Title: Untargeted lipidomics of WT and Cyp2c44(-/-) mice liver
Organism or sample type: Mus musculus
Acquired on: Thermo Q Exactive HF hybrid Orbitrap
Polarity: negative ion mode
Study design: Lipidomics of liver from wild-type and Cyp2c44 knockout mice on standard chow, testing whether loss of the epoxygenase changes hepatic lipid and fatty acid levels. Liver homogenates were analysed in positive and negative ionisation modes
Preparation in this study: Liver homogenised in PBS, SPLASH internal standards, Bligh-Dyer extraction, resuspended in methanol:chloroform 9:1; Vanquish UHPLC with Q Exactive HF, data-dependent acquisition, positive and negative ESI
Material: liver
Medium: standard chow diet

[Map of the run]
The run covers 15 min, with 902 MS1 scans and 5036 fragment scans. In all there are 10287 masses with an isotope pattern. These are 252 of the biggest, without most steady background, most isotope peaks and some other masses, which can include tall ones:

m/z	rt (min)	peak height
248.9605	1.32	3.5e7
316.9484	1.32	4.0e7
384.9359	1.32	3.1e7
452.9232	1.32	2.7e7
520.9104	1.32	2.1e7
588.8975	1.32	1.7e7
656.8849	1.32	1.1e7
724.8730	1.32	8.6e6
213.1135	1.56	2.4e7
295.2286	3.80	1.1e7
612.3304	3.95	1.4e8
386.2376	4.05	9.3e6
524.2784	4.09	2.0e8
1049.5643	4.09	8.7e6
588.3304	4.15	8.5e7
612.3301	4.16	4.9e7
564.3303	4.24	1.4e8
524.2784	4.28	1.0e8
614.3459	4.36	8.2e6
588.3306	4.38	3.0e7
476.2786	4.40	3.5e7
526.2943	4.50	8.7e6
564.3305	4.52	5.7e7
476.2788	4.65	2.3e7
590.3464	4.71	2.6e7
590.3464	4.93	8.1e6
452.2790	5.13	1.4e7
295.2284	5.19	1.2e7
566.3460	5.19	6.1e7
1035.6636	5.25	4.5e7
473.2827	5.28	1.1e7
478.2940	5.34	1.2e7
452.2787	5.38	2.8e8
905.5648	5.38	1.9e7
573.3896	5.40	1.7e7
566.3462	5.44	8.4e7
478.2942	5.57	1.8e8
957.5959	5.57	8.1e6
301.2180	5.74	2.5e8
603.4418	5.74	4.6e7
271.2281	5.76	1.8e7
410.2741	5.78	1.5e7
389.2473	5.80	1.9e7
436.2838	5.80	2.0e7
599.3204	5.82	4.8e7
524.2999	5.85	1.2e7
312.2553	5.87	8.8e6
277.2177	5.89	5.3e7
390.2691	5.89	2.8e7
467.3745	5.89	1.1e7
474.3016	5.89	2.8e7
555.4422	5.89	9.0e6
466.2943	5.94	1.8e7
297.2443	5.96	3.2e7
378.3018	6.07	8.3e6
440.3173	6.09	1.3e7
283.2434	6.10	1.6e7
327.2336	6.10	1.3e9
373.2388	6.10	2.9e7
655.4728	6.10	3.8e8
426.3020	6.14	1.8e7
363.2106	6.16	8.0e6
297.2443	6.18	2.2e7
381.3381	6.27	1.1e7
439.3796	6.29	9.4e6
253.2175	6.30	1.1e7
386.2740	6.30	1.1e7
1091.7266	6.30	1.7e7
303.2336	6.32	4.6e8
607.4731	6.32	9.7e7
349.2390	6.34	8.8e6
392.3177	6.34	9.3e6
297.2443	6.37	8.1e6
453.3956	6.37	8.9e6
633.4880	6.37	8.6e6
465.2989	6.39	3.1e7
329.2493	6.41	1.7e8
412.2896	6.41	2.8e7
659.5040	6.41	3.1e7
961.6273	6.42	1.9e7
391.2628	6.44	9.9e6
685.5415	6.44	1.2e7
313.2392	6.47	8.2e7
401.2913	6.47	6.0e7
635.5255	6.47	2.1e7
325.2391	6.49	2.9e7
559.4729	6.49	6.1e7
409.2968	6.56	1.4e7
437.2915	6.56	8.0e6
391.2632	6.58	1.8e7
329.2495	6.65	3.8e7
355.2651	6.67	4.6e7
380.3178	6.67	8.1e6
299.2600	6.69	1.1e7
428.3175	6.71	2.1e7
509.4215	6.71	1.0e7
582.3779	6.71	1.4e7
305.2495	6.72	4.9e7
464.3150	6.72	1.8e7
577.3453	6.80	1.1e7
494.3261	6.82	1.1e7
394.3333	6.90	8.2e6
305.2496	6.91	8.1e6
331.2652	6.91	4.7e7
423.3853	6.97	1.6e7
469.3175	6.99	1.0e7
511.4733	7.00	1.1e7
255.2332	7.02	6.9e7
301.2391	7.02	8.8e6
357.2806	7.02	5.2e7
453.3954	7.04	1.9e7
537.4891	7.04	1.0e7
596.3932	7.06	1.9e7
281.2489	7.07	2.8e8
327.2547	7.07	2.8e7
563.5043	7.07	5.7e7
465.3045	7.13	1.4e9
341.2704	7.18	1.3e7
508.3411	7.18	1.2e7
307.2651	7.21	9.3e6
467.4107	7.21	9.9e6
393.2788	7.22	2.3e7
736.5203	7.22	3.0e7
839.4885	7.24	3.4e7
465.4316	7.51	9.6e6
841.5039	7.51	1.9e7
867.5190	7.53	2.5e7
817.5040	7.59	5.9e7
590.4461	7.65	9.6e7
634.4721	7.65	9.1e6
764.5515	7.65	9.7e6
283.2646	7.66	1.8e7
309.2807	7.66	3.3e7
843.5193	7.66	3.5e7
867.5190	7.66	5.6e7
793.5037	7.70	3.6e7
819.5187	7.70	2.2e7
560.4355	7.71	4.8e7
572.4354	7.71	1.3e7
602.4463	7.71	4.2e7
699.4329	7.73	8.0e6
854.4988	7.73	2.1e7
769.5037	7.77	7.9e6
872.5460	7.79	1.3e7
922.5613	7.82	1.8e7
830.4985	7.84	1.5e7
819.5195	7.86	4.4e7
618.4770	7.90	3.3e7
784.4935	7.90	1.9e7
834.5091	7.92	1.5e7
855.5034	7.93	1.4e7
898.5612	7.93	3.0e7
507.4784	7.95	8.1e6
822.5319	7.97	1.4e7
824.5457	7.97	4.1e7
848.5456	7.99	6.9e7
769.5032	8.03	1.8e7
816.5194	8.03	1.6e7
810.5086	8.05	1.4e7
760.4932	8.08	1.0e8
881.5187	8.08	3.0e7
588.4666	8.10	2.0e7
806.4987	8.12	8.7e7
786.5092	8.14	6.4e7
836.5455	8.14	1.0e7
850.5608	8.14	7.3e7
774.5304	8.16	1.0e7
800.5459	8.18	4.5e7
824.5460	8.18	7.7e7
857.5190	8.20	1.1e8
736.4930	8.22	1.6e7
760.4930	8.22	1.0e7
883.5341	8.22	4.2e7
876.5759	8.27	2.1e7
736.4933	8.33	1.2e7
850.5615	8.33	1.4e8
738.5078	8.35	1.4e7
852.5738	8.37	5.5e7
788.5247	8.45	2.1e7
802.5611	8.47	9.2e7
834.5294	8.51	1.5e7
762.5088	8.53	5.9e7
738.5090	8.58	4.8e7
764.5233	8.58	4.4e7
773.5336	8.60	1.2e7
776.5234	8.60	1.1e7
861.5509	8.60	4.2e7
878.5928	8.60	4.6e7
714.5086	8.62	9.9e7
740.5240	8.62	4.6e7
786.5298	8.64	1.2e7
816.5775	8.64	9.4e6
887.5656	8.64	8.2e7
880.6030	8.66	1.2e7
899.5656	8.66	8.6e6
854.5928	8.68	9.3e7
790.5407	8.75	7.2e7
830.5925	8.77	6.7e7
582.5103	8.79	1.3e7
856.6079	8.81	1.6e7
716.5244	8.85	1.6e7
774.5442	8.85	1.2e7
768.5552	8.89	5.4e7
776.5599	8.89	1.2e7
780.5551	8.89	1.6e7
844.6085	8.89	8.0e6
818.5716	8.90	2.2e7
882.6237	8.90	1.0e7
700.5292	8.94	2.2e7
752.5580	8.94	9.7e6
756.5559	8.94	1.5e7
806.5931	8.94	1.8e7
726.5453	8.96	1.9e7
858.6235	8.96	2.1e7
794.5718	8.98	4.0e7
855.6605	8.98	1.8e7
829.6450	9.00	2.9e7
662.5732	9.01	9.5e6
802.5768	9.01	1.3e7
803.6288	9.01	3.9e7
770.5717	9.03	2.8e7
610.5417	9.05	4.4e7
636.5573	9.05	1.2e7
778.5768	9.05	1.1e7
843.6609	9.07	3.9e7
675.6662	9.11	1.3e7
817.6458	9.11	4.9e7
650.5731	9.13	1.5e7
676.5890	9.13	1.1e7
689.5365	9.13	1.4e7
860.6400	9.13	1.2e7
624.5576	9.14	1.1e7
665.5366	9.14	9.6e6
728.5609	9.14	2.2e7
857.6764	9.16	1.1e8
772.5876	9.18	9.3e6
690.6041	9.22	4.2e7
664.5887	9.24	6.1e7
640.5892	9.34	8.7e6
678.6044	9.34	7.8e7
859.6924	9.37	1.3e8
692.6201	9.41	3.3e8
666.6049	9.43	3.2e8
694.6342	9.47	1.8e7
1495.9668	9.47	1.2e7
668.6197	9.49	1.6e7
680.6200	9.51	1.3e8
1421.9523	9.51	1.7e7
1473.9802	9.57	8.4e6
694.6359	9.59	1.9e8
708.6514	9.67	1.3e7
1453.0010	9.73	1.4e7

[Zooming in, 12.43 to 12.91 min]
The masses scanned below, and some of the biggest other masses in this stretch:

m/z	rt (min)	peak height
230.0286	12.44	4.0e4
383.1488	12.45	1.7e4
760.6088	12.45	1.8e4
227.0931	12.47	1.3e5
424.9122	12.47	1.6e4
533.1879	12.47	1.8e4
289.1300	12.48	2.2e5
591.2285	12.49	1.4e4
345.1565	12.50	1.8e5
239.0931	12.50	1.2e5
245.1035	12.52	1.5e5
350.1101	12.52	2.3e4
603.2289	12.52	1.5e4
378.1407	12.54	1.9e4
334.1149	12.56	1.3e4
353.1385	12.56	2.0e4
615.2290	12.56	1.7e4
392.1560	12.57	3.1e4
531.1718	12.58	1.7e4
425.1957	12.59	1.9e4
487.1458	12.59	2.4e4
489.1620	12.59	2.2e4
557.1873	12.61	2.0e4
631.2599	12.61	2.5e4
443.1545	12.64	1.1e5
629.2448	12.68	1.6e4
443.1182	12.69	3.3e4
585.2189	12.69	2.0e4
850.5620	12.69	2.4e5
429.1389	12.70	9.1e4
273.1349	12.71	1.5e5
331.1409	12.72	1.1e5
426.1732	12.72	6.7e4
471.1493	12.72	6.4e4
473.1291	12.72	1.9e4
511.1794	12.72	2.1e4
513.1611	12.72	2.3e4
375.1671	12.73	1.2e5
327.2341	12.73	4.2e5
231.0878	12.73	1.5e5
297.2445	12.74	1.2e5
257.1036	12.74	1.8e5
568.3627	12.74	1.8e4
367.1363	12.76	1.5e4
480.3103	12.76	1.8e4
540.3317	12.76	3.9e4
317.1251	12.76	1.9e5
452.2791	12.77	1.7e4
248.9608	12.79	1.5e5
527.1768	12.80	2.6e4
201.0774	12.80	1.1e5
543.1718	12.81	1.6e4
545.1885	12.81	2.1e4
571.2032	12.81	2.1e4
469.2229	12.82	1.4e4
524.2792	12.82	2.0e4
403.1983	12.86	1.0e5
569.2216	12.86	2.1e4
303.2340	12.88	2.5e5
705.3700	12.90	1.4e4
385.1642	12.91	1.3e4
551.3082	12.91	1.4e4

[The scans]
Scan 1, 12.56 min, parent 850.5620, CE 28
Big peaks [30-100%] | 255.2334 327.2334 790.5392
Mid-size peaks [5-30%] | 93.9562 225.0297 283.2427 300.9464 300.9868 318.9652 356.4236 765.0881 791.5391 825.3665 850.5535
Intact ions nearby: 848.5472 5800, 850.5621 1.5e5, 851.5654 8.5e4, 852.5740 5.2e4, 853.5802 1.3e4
The fragments point to phosphatidylcholine: PC 16:0_22:6, C46H80NO8P, [M+HCOO]-. Double-bond positions are not determined.
Peaks:
850.5535: C47H81NO10P- precursor
790.5392: C45H77NO8P- loss of C2H4O2
327.2334: C22H31O2-
283.2427: C21H31-
255.2334: C16H31O2-

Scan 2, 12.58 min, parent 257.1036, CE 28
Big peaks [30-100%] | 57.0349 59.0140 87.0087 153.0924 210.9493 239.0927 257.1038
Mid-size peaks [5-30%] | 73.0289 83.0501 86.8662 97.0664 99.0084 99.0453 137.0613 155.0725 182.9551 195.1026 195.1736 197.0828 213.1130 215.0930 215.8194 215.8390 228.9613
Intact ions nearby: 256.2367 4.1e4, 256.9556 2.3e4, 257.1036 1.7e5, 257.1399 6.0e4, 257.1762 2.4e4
The ion is C12H17O6-. Confidence 0.99.
Peaks:
257.1038: C12H17O6- precursor
239.0927: C12H15O5- loss of H2O
215.0930: C10H15O5- loss of C2H2O
213.1130: C11H17O4- loss of CO2
197.0828: C10H13O4- loss of C2H4O2
195.1026: C11H15O3- loss of CH2O3
155.0725: C8H11O3-
153.0924: C9H13O2-
137.0613: C8H9O2-
99.0453: C5H7O2-
99.0084: C4H3O3-
97.0664: C6H9O-
87.0087: C3H3O3-
83.0501: C5H7O-
73.0289: C3H5O2-
59.0140: C2H3O2-
57.0349: C3H5O-

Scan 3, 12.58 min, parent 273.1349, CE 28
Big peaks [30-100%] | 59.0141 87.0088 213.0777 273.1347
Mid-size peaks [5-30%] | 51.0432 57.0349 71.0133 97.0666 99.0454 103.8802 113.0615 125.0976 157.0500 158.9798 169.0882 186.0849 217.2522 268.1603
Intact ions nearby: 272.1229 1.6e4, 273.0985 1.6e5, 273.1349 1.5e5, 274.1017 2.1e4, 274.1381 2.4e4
The ion is C13H21O6-. Confidence 1.00.
Peaks:
273.1347: C13H21O6- precursor
213.0777: C10H13O5- loss of C3H8O
169.0882: C9H13O3-
157.0500: C7H9O4-
125.0976: C8H13O-
113.0615: C6H9O2-
99.0454: C5H7O2-
97.0666: C6H9O-
87.0088: C3H3O3-
71.0133: C3H3O2-
59.0141: C2H3O2-
57.0349: C3H5O-

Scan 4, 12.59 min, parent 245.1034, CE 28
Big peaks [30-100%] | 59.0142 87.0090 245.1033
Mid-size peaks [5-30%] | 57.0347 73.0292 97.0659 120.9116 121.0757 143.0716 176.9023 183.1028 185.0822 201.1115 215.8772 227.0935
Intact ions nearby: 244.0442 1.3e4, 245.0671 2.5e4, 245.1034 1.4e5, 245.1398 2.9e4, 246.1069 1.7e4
The ion is C11H17O6-. Confidence 1.00.
Peaks:
245.1033: C11H17O6- precursor
227.0935: C11H15O5- loss of H2O
185.0822: C9H13O4- loss of C2H4O2
183.1028: C10H15O3- loss of CH2O3
143.0716: C7H11O3-
97.0659: C6H9O-
87.0090: C3H3O3-
73.0292: C3H5O2-
59.0142: C2H3O2-
57.0347: C3H5O-

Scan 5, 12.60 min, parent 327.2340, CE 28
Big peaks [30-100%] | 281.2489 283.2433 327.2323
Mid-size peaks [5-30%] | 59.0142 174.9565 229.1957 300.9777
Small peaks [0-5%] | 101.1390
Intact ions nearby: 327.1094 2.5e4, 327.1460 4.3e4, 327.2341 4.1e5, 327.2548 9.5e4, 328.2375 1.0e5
The ion is C22H31O2-. Confidence 0.99. Class: Fatty Acyls. Possibly formed in the source.
Peaks:
327.2323: C22H31O2- precursor
283.2433: C21H31- loss of CO2
229.1957: C17H25- loss of C5H6O2
59.0142: C2H3O2-

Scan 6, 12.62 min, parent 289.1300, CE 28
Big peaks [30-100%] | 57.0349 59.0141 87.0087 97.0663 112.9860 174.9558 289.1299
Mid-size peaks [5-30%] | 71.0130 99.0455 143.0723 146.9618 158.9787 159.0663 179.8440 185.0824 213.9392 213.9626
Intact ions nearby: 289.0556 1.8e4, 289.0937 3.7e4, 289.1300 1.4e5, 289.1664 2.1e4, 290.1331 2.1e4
Probably not a sample metabolite as such: magnesium adduct ion, MgC12H24NO3Cl-. Confidence 0.54.

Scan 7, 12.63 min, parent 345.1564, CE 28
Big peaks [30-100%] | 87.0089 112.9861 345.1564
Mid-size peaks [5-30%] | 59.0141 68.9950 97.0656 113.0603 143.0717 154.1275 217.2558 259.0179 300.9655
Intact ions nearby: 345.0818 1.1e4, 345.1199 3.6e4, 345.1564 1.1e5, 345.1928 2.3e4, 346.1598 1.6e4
Best ion formula, uncertain: C16H25O8-. The call may need more than this one scan.

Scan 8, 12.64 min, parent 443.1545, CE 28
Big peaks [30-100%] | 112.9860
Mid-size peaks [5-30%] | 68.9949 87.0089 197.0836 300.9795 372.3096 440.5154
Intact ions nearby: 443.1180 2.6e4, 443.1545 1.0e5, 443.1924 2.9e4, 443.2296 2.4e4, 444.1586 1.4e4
Best ion formula, uncertain: C18H28NaO11-. This ion alone may not settle the call. Confidence 0.51.
Peaks:
112.9860: C2H2NaO4-
87.0089: C3H3O3-

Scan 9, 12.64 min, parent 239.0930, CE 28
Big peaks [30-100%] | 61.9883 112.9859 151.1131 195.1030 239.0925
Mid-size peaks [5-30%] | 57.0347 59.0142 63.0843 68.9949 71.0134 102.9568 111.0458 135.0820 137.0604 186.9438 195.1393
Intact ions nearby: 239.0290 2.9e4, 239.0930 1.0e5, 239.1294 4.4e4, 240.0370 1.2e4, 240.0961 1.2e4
The ion is C12H15O5-. This ion alone may not settle the call.

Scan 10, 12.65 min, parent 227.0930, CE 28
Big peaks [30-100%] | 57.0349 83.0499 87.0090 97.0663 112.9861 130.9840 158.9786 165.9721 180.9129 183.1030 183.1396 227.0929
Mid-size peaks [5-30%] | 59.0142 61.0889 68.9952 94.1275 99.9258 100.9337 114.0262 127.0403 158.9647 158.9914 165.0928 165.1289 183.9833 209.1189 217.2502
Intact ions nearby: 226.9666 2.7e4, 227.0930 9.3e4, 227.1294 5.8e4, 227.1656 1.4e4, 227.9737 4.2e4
Best ion formula, uncertain: C11H15O5-. Some main peaks are unassigned, so the spectrum may be mixed. The spectrum may be mixed.

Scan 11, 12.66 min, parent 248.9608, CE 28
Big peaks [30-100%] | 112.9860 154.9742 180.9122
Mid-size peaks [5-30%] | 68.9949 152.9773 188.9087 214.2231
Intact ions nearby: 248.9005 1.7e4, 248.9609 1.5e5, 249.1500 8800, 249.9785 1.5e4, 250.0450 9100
Likely inorganic or metal-containing ion. Confidence 0.80.

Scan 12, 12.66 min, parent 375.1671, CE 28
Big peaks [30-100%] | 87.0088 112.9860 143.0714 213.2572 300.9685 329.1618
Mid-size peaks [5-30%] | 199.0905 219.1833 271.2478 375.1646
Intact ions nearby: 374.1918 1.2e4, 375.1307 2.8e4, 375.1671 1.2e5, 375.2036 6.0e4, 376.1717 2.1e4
Best ion formula, uncertain: C17H27O9-.

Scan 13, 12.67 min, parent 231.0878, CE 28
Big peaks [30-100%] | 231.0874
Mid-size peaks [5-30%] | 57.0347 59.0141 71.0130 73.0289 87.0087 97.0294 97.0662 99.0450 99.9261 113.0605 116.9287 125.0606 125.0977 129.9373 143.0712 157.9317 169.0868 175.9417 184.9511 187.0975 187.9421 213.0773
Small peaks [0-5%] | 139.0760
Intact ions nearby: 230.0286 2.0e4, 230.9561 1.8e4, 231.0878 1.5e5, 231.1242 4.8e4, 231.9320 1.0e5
The ion is C10H15O6-. Confidence 1.00.
Peaks:
231.0874: C10H15O6- precursor
213.0773: C10H13O5- loss of H2O
187.0975: C9H15O4- loss of CO2
169.0868: C9H13O3- loss of CH2O3
143.0712: C7H11O3- loss of C3H4O3
139.0760: C8H11O2- loss of C2H4O4
125.0977: C8H13O-
125.0606: C7H9O2-
113.0605: C6H9O2-
99.0450: C5H7O2-
97.0662: C6H9O-
97.0294: C5H5O2-
87.0087: C3H3O3-
73.0289: C3H5O2-
71.0130: C3H3O2-
59.0141: C2H3O2-
57.0347: C3H5O-

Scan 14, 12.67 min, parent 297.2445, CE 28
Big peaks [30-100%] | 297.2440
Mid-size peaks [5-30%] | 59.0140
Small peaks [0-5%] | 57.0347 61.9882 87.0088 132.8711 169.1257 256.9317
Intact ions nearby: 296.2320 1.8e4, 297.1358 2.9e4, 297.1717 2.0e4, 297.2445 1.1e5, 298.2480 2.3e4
Best ion formula, uncertain: C18H33O3-.

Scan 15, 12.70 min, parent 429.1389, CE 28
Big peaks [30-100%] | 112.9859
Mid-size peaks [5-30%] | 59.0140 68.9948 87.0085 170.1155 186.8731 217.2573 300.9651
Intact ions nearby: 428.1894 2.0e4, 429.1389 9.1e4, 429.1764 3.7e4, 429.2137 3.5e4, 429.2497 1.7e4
Small ions: 87.0085 C3H3O3-, 59.0140 C2H3O2-. The spectrum may be mixed.

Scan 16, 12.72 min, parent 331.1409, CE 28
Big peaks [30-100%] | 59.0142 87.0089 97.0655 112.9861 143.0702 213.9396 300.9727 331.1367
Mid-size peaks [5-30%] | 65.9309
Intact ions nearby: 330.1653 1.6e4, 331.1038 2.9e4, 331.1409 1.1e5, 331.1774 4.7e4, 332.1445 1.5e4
Small ions: 87.0089 C3H3O3-, 59.0142 C2H3O2-.

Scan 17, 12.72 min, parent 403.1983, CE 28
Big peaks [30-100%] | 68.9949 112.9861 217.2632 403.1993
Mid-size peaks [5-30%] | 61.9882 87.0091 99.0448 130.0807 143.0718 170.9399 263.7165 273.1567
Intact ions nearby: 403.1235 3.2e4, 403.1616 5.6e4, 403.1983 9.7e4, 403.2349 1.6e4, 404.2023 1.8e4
Small ions: 143.0718 C7H11O3-, 87.0091 C3H3O3-. The spectrum may be mixed.

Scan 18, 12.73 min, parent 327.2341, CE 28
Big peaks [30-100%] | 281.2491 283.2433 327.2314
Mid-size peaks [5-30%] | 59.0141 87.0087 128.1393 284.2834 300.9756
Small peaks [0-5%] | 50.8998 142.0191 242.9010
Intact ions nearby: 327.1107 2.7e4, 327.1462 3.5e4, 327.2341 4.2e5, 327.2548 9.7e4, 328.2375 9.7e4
Mass differences fit CO2 to 283.2433. Small ions: 87.0087 C3H3O3-, 59.0141 C2H3O2-.

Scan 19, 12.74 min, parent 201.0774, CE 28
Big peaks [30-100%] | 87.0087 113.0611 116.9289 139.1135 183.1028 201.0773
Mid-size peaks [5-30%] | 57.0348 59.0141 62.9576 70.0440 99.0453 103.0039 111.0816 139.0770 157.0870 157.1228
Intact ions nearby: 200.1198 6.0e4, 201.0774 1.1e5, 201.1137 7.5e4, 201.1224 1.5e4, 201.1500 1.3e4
Best ion formula, uncertain: C9H13O5-. A better scan would help confirm this. Confidence 0.83. The spectrum may be mixed.
Peaks:
201.0773: C9H13O5- precursor
157.0870: C8H13O3- loss of CO2
139.0770: C8H11O2- loss of CH2O3
113.0611: C6H9O2- loss of C3H4O3
111.0816: C7H11O- loss of C2H2O4
103.0039: C3H3O4- loss of C6H10O
99.0453: C5H7O2-
87.0087: C3H3O3-
59.0141: C2H3O2-
57.0348: C3H5O-

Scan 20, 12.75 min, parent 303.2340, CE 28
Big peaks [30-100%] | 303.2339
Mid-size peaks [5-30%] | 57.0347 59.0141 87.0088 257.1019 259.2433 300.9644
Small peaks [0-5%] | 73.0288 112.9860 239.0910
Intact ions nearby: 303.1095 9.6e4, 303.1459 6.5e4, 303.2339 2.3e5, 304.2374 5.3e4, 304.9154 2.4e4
Best ion formula, uncertain: C20H31O2-. A better scan would help confirm this.

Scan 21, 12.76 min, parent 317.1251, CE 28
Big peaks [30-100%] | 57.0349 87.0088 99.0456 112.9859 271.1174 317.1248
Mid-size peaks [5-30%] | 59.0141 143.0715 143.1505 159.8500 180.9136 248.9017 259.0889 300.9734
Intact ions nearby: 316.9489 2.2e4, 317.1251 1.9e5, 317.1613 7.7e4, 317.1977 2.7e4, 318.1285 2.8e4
Best ion formula, uncertain: C14H21O8-. This ion alone may not settle the call.

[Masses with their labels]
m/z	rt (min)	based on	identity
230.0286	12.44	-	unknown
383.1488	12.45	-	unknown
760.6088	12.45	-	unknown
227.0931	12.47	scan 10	tentatively C11H15O5- (the spectrum may be mixed)
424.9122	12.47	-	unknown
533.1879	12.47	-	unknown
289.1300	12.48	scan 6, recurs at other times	probably a magnesium adduct ion (perhaps background, or a peak's tail)
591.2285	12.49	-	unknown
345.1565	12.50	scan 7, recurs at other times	tentatively C16H25O8- (perhaps background, or a peak's tail)
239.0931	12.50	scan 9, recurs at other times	probably C12H15O5- (perhaps background, or a peak's tail)
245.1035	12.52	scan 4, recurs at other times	C11H17O6- (perhaps background, or a peak's tail)
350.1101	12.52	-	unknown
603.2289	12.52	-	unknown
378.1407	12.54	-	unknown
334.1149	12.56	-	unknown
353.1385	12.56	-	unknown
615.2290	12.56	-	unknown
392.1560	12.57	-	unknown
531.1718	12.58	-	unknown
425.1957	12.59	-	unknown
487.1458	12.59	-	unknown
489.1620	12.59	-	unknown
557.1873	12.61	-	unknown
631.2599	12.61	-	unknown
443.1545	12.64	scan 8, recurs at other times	tentatively C18H28NaO11- (perhaps background, or a peak's tail)
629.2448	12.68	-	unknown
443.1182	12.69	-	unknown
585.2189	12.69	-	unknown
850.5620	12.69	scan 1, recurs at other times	PC 16:0_22:6, C46H80NO8P [M+HCOO]- (perhaps background, or a peak's tail)
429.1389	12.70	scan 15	unknown
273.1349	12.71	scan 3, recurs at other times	C13H21O6- (perhaps background, or a peak's tail)
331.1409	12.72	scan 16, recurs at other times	unknown (perhaps background, or a peak's tail)
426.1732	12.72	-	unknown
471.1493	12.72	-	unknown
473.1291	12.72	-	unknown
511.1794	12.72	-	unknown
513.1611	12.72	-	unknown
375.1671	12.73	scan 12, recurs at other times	tentatively C17H27O9- (perhaps background, or a peak's tail)
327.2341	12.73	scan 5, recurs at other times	C22H31O2- (perhaps background, or a peak's tail)
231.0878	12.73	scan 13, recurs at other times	C10H15O6- (perhaps background, or a peak's tail)
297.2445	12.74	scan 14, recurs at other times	tentatively C18H33O3- (perhaps background, or a peak's tail)
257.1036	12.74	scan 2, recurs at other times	C12H17O6- (perhaps background, or a peak's tail)
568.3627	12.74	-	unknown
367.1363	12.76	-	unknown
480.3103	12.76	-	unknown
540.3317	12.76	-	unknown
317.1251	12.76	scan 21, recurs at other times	tentatively C14H21O8- (perhaps background, or a peak's tail)
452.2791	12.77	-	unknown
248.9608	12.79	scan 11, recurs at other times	probably an inorganic or metal-containing ion (perhaps background, or a peak's tail)
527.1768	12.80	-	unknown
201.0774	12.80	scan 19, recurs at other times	tentatively C9H13O5- (the spectrum may be mixed) (perhaps background, or a peak's tail)
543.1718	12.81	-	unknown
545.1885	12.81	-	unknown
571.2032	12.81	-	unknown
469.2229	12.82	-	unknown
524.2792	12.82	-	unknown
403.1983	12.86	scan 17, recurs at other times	unknown (perhaps background, or a peak's tail)
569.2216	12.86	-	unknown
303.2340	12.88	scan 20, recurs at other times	tentatively C20H31O2- (perhaps background, or a peak's tail)
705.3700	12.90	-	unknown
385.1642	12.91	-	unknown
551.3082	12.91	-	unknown